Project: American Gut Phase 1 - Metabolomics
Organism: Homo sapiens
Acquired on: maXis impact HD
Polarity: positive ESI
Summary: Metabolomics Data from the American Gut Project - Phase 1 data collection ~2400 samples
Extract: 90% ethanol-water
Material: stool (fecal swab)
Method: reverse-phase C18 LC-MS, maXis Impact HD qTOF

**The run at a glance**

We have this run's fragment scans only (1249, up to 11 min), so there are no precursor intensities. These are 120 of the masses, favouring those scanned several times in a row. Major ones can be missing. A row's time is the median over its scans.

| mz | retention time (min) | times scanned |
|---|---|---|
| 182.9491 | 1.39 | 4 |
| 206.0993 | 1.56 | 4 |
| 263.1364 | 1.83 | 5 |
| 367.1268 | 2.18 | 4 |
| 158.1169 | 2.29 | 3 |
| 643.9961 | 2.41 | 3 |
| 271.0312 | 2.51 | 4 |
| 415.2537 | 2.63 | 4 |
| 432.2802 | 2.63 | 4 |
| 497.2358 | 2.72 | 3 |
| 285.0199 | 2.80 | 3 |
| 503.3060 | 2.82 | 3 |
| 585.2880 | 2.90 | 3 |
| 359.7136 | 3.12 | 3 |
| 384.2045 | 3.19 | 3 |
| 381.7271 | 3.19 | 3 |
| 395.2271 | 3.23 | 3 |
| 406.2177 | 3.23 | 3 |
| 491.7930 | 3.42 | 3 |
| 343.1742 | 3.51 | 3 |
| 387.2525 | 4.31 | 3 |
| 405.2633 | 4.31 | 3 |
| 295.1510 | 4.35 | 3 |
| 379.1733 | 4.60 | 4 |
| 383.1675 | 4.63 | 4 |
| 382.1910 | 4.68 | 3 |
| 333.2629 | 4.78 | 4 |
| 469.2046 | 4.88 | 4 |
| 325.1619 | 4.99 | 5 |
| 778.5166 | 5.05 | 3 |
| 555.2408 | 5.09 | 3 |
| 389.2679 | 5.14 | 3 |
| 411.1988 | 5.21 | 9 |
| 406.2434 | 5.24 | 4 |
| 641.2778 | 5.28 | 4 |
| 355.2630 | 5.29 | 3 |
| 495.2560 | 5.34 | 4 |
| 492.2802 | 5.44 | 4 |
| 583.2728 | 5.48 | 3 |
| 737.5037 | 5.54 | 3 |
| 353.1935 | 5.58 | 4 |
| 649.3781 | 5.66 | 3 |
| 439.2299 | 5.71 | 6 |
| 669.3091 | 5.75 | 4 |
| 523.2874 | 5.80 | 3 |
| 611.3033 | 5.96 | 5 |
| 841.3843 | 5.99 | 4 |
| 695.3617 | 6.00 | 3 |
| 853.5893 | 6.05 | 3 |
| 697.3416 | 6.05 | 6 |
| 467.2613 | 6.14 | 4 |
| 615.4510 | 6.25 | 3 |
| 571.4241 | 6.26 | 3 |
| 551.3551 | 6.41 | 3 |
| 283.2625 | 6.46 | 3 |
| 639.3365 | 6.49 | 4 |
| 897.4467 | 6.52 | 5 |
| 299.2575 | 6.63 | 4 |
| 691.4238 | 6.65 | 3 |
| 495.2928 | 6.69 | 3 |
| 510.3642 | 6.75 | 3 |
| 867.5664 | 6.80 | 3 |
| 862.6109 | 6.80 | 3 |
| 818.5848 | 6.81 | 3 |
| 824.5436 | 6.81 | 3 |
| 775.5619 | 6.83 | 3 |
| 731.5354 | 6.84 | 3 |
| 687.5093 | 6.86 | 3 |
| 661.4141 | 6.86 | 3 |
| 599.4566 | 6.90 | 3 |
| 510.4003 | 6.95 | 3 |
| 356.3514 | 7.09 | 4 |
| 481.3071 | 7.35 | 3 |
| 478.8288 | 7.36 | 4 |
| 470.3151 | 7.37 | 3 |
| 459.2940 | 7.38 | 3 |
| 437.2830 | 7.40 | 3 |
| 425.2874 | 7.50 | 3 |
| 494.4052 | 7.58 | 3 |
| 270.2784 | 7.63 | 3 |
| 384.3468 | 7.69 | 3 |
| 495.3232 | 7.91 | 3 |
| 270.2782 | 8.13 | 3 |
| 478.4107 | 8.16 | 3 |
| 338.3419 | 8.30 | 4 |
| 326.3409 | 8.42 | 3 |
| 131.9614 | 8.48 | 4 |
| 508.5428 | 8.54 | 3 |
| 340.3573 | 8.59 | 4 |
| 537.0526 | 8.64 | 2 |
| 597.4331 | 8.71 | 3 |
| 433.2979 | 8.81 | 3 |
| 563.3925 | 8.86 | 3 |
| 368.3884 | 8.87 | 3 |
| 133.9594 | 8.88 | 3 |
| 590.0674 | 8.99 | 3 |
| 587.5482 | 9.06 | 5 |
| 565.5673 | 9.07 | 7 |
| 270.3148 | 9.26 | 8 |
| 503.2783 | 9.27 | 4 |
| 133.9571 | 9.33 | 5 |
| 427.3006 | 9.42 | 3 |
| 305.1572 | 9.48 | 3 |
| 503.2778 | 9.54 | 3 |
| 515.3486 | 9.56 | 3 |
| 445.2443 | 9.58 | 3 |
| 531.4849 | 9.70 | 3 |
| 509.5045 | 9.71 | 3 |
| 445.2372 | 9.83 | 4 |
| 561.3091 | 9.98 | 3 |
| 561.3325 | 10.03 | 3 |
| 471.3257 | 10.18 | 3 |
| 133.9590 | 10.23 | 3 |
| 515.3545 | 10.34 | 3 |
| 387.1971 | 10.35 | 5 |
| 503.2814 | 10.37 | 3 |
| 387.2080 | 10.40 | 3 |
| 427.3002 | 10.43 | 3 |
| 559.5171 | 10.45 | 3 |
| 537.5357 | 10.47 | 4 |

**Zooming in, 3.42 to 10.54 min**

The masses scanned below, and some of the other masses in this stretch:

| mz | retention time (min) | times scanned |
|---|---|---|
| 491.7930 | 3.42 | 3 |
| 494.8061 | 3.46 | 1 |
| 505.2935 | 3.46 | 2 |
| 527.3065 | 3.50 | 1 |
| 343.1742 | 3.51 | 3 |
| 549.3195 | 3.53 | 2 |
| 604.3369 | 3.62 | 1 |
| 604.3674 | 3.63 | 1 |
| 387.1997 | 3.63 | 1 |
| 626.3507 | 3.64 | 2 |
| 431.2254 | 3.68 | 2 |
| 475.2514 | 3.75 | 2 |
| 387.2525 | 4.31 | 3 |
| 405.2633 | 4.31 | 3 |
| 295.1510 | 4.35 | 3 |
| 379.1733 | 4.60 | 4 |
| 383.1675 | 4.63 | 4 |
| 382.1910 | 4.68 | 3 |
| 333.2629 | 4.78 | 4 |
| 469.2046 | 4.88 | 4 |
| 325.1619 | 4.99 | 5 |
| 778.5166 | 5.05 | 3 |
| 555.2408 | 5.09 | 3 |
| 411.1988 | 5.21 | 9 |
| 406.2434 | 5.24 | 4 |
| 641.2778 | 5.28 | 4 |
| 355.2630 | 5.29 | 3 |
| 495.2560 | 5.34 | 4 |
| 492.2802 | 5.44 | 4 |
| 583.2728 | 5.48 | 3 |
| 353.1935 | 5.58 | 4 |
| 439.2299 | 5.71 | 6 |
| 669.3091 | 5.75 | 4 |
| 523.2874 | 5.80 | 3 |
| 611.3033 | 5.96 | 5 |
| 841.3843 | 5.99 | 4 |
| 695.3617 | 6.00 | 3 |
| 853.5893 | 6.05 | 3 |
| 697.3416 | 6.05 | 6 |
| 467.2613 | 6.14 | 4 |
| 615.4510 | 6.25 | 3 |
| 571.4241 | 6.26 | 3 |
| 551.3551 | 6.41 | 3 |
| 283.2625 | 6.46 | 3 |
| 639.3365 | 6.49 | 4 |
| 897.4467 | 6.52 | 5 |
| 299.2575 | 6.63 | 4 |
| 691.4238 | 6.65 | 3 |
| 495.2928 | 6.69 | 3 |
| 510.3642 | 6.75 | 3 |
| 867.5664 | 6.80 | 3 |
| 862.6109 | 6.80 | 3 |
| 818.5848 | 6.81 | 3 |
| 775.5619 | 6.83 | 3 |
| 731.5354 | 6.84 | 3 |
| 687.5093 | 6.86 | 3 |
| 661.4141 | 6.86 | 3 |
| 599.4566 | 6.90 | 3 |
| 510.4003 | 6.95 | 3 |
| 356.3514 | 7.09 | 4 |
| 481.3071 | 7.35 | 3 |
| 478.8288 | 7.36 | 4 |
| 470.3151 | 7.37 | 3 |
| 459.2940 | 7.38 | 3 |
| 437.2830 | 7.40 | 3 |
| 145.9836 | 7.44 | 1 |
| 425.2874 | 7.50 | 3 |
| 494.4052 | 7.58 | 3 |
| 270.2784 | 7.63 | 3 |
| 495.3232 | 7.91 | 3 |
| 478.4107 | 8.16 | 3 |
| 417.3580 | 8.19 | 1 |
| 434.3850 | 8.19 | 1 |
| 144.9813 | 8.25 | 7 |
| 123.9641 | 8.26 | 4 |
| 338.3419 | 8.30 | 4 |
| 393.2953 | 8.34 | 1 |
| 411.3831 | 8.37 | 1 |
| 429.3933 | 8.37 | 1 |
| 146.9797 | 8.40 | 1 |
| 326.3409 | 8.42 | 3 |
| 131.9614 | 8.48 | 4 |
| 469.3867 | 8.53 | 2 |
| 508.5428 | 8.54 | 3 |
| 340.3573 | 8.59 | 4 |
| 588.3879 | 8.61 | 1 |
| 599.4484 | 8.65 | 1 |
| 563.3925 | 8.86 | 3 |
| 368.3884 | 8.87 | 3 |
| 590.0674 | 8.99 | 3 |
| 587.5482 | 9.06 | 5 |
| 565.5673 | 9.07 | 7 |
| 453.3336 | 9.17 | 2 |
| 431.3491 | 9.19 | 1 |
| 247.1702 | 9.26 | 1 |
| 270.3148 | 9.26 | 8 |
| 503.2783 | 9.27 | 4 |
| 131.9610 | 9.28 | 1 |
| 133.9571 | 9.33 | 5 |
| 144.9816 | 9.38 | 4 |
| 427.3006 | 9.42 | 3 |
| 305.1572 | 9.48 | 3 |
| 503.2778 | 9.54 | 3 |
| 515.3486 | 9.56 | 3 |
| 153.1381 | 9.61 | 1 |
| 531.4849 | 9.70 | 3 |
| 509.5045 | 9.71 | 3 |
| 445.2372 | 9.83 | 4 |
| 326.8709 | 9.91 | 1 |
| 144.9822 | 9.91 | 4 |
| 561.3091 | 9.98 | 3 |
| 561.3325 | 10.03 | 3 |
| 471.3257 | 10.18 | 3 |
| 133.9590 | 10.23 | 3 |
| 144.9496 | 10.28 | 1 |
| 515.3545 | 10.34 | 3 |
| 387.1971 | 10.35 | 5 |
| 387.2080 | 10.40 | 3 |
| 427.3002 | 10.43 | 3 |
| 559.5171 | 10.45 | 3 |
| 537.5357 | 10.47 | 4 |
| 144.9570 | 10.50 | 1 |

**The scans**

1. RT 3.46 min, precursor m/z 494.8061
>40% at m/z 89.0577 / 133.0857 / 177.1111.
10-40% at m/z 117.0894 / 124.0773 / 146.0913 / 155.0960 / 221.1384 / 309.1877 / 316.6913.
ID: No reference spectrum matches. No formula scored well. Fragments with one fitting formula: 146.0913 C5H12N3O2+.

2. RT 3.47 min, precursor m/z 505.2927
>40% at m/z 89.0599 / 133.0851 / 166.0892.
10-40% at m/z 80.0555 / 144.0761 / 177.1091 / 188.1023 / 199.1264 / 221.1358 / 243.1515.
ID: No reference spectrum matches. No formula scored well. Fragments with one fitting formula: 144.0761 C5H10N3O2+, 89.0599 C4H9O2+. Commonly read as 89.0599 (polyethylene glycol unit), though other structures fit.

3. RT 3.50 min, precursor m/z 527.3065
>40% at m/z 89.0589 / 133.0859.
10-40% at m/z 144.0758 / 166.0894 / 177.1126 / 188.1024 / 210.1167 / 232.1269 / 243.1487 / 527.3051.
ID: Best ion formula, uncertain: C24H47O12+. A better scan would help confirm this.
Peak assignments: 527.3051 C24H47O12+ (precursor); 177.1126 C8H17O4+; 133.0859 C6H13O3+; 89.0589 C4H9O2+

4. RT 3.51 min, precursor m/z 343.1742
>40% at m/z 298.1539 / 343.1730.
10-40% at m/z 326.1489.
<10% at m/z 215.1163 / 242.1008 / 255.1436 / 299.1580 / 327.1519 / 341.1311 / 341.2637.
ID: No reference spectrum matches. Tentative formulas, best first: C16H24N4NaO3+, score 0.31.

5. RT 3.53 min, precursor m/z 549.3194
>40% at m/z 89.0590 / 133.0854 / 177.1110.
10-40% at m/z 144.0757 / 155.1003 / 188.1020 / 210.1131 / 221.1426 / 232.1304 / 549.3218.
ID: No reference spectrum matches. No formula scored well. Fragments with one fitting formula: 144.0757 C5H10N3O2+, 89.0590 C4H9O2+. Commonly read as 89.0590 (polyethylene glycol unit), though other structures fit.

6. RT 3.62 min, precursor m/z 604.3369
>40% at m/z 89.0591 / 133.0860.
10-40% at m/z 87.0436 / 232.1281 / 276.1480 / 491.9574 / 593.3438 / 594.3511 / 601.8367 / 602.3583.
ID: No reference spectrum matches. No formula scored well. Fragments with one fitting formula: 133.0860 C6H13O3+, 89.0591 C4H9O2+, 87.0436 C4H7O2+. Commonly read as 133.0860 (polyethylene glycol unit), 89.0591 (polyethylene glycol unit), though other structures fit.

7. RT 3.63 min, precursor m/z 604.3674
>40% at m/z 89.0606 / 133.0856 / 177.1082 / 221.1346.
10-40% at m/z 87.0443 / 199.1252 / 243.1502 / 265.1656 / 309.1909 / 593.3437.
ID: Best ion formula, uncertain: C30H54NO11+. A better scan would help confirm this.

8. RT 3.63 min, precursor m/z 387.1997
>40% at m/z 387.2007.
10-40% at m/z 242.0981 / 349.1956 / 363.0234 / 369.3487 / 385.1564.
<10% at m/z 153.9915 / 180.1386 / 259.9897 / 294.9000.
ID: Best ion formula, uncertain: C17H32NaO8+. This ion alone may not settle the call.

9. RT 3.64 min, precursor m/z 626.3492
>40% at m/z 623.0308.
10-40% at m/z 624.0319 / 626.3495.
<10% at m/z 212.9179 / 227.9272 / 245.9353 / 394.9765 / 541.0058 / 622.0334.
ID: Best ion formula, uncertain: C30H53NNaO11+. This ion alone may not settle the call. Much of the strong signal is not assigned to this ion.

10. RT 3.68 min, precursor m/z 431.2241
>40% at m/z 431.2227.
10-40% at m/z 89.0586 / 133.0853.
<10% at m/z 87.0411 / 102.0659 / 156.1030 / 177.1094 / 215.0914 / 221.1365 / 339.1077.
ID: Best ion formula, uncertain: C19H36NaO9+. This ion alone may not settle the call.

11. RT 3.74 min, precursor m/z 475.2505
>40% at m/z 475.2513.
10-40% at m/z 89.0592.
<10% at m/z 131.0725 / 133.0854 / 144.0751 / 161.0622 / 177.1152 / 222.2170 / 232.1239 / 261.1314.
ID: Best ion formula, uncertain: C21H40NaO10+. This ion alone may not settle the call.

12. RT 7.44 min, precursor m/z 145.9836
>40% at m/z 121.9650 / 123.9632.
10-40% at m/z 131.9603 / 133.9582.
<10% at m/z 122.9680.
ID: Likely inorganic or metal-containing ion.

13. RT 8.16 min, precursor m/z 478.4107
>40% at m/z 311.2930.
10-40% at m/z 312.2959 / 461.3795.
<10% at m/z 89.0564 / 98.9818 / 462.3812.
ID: The ion is C26H56NO6+. Much of the strong signal is not assigned to this ion.

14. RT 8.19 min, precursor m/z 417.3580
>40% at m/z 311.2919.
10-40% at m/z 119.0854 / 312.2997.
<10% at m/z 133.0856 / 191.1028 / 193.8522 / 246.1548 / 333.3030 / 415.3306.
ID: Tentatively 2-[2-(2-hydroxyethoxy)ethoxy]ethyl octadecanoate, CCCCCCCCCCCCCCCCCC(=O)OCCOCCOCCO or a related isomer (C24H48O5, [M+H]+). Class: Fatty Acyls. A better scan would help confirm this.
Peak assignments: 311.2919 C20H39O2+; 119.0854 C9H11+
Ranked candidates for C24H48O5 [M+H]+: 2-[2-(2-hydroxyethoxy)ethoxy]ethyl octadecanoate, CCCCCCCCCCCCCCCCCC(=O)OCCOCCOCCO, p=0.34; 2-[2-(2-hydroxyethoxy)ethoxy]ethyl 16-methylheptadecanoate, CC(C)CCCCCCCCCCCCCCC(=O)OCCOCCOCCO, p=0.19; something else, p=0.47

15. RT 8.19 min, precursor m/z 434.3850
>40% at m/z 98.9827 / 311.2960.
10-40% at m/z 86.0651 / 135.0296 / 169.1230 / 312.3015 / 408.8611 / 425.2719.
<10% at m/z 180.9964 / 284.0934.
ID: Elutes with scan 14, and together they fit one molecule, C24H48O5, as [M+H]+ there and [M+NH4]+ here. That would make the ion C24H52NO5+.

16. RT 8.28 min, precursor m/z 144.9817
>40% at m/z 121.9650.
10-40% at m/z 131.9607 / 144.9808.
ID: Likely inorganic or metal-containing ion.

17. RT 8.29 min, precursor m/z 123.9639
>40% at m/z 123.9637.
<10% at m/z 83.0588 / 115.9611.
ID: Likely inorganic or metal-containing ion. A better scan would help confirm this.

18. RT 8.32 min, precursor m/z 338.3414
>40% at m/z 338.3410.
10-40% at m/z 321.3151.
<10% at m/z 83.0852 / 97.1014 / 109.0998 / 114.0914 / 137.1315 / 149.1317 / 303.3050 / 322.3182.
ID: Likely the lipid FA 22:1 amide (C22H43NO, [M+H]+).
Peak assignments: 338.3410 C22H44NO+ (precursor); 321.3151 C22H41O+ loss of NH3; 303.3050 C22H39+ loss of H2O + NH3; 149.1317 C11H17+; 137.1315 C10H17+; 114.0914 C6H12NO+; 97.1014 C7H13+; 83.0852 C6H11+

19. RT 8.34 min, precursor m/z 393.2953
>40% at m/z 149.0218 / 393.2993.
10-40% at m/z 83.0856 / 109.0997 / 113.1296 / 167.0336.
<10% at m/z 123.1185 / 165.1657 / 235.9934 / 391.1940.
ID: Best ion formula, uncertain: C22H42NaO4+. A better scan would help confirm this.

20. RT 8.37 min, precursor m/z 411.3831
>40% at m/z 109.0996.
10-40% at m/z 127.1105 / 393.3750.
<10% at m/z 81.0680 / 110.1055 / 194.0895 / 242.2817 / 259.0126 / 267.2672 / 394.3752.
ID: The ion is C26H51O3+. A better scan would help confirm this. Much of the strong signal is not assigned to this ion.

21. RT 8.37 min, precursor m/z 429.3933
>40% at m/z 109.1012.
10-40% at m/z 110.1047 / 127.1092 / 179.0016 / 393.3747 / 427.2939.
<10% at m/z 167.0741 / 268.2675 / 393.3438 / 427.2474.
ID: Best ion formula, uncertain: C26H53O4+. A better scan would help confirm this.

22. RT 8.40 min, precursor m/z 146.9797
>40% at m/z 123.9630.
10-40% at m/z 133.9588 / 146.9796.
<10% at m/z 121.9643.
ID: Likely inorganic or metal-containing ion.

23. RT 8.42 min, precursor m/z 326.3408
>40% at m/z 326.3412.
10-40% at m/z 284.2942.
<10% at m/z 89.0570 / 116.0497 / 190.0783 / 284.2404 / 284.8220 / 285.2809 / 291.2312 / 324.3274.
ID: The ion is C21H44NO+. A better scan would help confirm this.

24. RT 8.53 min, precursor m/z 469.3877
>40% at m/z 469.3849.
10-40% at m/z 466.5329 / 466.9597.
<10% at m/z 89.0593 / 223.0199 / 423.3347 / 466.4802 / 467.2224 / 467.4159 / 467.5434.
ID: Best ion formula, uncertain: C26H54NaO5+. This ion alone may not settle the call.

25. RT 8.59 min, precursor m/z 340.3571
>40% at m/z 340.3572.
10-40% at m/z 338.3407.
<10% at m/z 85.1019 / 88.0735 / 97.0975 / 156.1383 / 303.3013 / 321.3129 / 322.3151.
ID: Best ion formula, uncertain: C22H46NO+. A better scan would help confirm this.

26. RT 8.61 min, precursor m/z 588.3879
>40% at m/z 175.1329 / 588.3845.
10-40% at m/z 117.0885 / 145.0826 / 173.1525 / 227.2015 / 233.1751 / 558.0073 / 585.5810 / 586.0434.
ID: Best ion formula, uncertain: C34H54NO7+. A better scan would help confirm this.

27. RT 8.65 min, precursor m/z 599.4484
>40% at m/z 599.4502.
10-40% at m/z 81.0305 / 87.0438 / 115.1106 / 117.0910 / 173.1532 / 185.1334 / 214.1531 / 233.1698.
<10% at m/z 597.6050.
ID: Best ion formula, uncertain: C32H64NaO8+. This ion alone may not settle the call.

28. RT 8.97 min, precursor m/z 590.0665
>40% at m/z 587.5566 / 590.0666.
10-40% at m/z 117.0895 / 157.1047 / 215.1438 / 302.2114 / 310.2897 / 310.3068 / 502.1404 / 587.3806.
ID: Likely inorganic or metal-containing ion. A better scan would help confirm this.

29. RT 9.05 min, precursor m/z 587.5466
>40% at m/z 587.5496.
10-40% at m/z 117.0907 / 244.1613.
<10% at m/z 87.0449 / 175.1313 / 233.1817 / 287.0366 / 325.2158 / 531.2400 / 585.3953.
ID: Best ion formula, uncertain: C36H72N2NaO2+. This ion alone may not settle the call.

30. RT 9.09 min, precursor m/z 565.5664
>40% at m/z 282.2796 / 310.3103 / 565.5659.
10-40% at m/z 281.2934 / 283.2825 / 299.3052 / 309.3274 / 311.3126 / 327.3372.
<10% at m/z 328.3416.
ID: [M+H]+ of C36H72N2O2; probably N-[2-(hexadecanoylamino)ethyl]octadecanamide, CCCCCCCCCCCCCCCCCC(=O)NCCNC(=O)CCCCCCCCCCCCCCC or a near isomer. Class: Fatty Acyls.
Peak assignments: 565.5659 C36H73N2O2+ (precursor); 327.3372 C20H43N2O+; 310.3103 C20H40NO+; 309.3274 C20H41N2+; 299.3052 C18H39N2O+; 282.2796 C18H36NO+; 281.2934 C18H37N2+

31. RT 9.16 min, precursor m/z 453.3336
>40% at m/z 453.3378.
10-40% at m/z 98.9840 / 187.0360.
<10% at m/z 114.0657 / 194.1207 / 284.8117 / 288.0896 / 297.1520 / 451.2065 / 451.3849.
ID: Best ion formula, uncertain: C30H45O3+. A better scan would help confirm this.

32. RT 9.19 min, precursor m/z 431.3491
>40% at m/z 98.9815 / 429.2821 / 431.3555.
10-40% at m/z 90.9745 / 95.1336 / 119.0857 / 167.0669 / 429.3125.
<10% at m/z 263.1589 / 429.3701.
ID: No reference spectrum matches. No formula scored well. Fragments with one fitting formula: 119.0857 C9H11+.

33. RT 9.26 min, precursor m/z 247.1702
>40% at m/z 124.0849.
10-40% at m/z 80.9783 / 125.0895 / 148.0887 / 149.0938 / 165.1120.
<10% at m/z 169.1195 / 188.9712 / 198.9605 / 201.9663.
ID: Best ion formula, uncertain: C16H23O2+. A better scan would help confirm this. Much of the strong signal is not assigned to this ion.

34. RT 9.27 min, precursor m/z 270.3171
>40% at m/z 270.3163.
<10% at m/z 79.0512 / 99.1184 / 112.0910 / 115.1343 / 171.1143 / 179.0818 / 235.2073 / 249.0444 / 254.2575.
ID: The ion is C18H40N+. A better scan would help confirm this.

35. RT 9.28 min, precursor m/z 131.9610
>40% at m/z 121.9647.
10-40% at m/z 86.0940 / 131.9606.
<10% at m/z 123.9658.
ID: Likely inorganic or metal-containing ion.

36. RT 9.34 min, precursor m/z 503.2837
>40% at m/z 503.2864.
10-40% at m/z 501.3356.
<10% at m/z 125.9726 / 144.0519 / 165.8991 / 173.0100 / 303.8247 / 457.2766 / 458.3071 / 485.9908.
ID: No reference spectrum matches. No formula scored well. Precursor loses CH2O2 to 457.2766.

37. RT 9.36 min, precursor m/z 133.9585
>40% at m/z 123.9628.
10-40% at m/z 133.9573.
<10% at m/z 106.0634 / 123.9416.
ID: Likely inorganic or metal-containing ion. A better scan would help confirm this.

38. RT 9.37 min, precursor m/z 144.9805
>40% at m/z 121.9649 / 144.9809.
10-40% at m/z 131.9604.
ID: Likely inorganic or metal-containing ion.

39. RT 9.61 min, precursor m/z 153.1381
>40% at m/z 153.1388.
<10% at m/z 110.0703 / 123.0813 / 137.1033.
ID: Best ion formula, uncertain: C9H17N2+.

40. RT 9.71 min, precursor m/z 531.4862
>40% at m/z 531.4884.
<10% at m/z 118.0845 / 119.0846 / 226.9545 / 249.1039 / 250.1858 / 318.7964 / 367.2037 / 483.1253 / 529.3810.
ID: Best ion formula, uncertain: C32H64N2NaO2+. This ion alone may not settle the call.

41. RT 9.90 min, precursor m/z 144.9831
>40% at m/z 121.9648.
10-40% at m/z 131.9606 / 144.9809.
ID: Best ion formula, uncertain: C5H2N2NaS+. A better scan would help confirm this. Much of the strong signal is not assigned to this ion.

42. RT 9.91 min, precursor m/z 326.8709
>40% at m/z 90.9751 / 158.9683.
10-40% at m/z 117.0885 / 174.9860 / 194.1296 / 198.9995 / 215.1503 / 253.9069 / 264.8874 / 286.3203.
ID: Likely inorganic or metal-containing ion. A better scan would help confirm this.

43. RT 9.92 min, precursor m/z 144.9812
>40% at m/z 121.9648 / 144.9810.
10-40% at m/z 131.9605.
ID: Likely inorganic or metal-containing ion.

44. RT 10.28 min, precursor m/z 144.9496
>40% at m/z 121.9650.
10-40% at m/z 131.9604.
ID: Likely inorganic or metal-containing ion.

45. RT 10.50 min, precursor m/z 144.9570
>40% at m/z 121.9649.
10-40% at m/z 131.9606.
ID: Likely inorganic or metal-containing ion.

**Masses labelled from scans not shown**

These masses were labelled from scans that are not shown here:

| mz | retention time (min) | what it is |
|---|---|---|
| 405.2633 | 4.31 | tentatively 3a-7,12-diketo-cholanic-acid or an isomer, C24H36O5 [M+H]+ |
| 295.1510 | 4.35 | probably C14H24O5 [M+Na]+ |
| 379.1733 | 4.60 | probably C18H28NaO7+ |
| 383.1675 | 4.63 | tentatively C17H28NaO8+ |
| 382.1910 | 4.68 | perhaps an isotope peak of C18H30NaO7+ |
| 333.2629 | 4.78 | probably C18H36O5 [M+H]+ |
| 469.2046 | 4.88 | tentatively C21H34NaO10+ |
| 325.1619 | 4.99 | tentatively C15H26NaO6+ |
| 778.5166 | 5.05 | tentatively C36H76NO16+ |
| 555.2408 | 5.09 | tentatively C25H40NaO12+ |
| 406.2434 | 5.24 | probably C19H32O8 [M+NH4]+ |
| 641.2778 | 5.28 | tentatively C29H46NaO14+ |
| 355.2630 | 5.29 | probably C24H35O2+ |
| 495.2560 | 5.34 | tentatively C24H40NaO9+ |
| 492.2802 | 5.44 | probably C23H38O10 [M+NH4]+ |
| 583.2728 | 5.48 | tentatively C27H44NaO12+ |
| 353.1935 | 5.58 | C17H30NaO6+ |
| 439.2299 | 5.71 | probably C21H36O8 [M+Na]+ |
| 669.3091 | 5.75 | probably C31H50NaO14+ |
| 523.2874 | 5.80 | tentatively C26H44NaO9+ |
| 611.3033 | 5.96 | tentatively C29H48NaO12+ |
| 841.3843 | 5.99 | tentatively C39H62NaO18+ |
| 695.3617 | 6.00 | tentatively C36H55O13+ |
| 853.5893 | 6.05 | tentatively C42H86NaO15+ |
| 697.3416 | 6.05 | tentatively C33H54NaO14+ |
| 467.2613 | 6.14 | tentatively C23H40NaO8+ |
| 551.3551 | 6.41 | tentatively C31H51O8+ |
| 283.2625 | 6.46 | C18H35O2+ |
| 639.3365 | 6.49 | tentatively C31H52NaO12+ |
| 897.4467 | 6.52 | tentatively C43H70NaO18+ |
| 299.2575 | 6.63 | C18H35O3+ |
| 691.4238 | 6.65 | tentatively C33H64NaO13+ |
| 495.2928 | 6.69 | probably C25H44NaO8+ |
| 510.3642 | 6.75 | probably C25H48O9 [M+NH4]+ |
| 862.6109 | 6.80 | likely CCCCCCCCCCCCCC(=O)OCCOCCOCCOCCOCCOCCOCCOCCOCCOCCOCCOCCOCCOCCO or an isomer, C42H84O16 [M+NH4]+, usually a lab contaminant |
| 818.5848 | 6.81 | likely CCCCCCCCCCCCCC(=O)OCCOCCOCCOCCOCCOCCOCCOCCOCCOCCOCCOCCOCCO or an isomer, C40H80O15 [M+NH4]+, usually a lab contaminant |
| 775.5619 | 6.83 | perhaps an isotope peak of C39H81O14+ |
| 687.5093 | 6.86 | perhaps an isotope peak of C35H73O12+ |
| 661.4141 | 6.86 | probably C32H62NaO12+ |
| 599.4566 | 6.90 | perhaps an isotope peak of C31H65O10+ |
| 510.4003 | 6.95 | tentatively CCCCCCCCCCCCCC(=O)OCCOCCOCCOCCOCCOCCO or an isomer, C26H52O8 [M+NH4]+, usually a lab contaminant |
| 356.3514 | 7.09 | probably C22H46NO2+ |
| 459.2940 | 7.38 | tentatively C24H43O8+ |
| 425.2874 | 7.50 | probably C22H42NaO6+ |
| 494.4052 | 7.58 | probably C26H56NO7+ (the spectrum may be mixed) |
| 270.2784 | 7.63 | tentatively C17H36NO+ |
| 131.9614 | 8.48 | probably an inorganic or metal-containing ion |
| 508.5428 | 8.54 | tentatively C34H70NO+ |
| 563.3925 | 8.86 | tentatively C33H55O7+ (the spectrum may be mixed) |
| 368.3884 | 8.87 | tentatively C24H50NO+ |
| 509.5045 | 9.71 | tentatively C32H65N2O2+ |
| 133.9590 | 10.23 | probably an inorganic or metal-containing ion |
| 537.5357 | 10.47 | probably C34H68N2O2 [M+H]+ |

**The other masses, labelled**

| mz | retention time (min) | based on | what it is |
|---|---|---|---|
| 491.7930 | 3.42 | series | probably an ethoxylated polymer, one of a series 44.026 Da apart in neutral mass |
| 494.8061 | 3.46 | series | probably an ethoxylated polymer, one of a series 44.026 Da apart in neutral mass |
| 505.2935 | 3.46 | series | probably an ethoxylated polymer, one of a series 44.026 Da apart in neutral mass |
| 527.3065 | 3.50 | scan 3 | tentatively C24H47O12+, in a PEG-type series, so probably a contaminant |
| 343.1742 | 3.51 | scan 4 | not assigned |
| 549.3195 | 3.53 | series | probably an ethoxylated polymer, one of a series 44.026 Da apart in neutral mass |
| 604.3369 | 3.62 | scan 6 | not assigned |
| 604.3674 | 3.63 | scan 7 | tentatively C30H54NO11+ |
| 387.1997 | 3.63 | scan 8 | tentatively C17H32NaO8+ |
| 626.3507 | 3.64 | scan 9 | tentatively C30H53NNaO11+ (the spectrum may be mixed) |
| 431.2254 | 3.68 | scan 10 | tentatively C19H36NaO9+ |
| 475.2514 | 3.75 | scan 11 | tentatively C21H40NaO10+ |
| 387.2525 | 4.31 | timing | probably [M+H-H2O]+ of the molecule that gives 405.2633 (tentatively 3a-7,12-diketo-cholanic-acid or an isomer) |
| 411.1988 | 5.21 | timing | probably [M+Na]+ of the molecule that gives 406.2434 (C19H32O8) |
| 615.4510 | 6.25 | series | probably an ethoxylated polymer, one of a series 44.026 Da apart in neutral mass |
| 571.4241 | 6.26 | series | probably an ethoxylated polymer, one of a series 44.026 Da apart in neutral mass |
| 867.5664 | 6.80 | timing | probably [M+Na]+ of the molecule that gives 862.6109 (C42H84O16), usually a lab contaminant |
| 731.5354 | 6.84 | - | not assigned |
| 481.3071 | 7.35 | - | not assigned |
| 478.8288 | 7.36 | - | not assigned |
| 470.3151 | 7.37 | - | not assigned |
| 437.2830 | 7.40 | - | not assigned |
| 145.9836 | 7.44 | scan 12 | probably an inorganic or metal-containing ion |
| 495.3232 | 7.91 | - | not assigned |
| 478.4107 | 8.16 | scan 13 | probably C26H56NO6+ (the spectrum may be mixed) |
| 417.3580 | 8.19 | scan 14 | tentatively 2-[2-(2-hydroxyethoxy)ethoxy]ethyl octadecanoate or an isomer, C24H48O5 [M+H]+, usually a lab contaminant |
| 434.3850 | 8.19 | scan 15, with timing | probably [M+NH4]+ of the molecule that gives 417.3580 (C24H48O5), usually a lab contaminant |
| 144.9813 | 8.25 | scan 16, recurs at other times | probably an inorganic or metal-containing ion (perhaps background, or a peak's tail) |
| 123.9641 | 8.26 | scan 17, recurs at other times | probably an inorganic or metal-containing ion (perhaps background, or a peak's tail) |
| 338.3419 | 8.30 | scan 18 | likely FA 22:1 amide, C22H43NO [M+H]+, usually a lab contaminant |
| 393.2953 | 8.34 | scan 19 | tentatively C22H42NaO4+ |
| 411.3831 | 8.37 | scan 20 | probably C26H51O3+ (the spectrum may be mixed) |
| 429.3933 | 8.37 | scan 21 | tentatively C26H53O4+ |
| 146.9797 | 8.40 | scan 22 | probably an inorganic or metal-containing ion |
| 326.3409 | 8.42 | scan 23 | probably C21H44NO+ |
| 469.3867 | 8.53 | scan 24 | tentatively C26H54NaO5+ |
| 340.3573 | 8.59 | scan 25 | tentatively C22H46NO+ |
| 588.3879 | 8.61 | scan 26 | tentatively C34H54NO7+ |
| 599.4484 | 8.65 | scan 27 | tentatively C32H64NaO8+ |
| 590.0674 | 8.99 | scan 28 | probably an inorganic or metal-containing ion |
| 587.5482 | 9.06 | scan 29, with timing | probably [M+Na]+ of the molecule that gives 565.5673 (likely N-[2-(hexadecanoylamino)ethyl]octadecanamide or an isomer), usually a lab contaminant |
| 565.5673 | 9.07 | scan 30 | likely N-[2-(hexadecanoylamino)ethyl]octadecanamide or an isomer, C36H72N2O2 [M+H]+, usually a lab contaminant |
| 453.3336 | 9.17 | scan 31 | tentatively C30H45O3+ |
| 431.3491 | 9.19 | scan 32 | not assigned |
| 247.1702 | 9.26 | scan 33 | tentatively C16H23O2+ (the spectrum may be mixed) |
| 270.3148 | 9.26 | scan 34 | probably C18H40N+ |
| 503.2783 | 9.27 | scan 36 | not assigned |
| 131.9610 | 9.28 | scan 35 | probably an inorganic or metal-containing ion |
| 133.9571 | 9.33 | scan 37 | probably an inorganic or metal-containing ion |
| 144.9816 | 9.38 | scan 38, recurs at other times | probably an inorganic or metal-containing ion (perhaps background, or a peak's tail) |
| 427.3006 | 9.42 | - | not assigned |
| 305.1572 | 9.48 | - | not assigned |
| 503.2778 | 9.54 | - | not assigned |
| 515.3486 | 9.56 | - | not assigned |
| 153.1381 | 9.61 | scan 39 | tentatively C9H17N2+ |
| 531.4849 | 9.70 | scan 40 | tentatively C32H64N2NaO2+ |
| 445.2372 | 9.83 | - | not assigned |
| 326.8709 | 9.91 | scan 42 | probably an inorganic or metal-containing ion |
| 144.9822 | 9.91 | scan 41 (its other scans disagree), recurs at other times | tentatively C5H2N2NaS+ (the spectrum may be mixed) (perhaps background, or a peak's tail) |
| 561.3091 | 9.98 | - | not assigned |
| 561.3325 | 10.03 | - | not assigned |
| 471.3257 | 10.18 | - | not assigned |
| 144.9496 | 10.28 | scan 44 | probably an inorganic or metal-containing ion |
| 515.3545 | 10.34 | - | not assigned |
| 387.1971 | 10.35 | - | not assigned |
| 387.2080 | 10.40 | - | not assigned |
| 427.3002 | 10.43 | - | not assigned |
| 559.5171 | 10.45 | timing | probably [M+Na]+ of the molecule that gives 537.5357 (C34H68N2O2) |
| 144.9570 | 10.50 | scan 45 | probably an inorganic or metal-containing ion |

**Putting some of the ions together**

- At 4.31 min, 2 masses probably come from one molecule, tentatively 3a-7,12-diketo-cholanic-acid or an isomer (C24H36O5): 405.2633 [M+H]+ and 387.2525 [M+H-H2O]+.
- At 5.24 min, 2 masses probably come from one molecule, C19H32O8: 406.2434 [M+NH4]+ and 411.1988 [M+Na]+.
- At 6.80 min, 2 masses probably come from one molecule, likely CCCCCCCCCCCCCC(=O)OCCOCCOCCOCCOCCOCCOCCOCCOCCOCCOCCOCCOCCOCCO or an isomer (C42H84O16), usually a lab contaminant: 862.6109 [M+NH4]+ and 867.5664 [M+Na]+.
- At 8.19 min, 2 masses probably come from one molecule, tentatively 2-[2-(2-hydroxyethoxy)ethoxy]ethyl octadecanoate or an isomer (C24H48O5), usually a lab contaminant: 417.3580 [M+H]+ and 434.3850 [M+NH4]+.
- At 9.07 min, 2 masses probably come from one molecule, likely N-[2-(hexadecanoylamino)ethyl]octadecanamide or an isomer (C36H72N2O2), usually a lab contaminant: 565.5673 [M+H]+ and 587.5482 [M+Na]+.
- At 10.47 min, 2 masses probably come from one molecule, C34H68N2O2: 537.5357 [M+H]+ and 559.5171 [M+Na]+.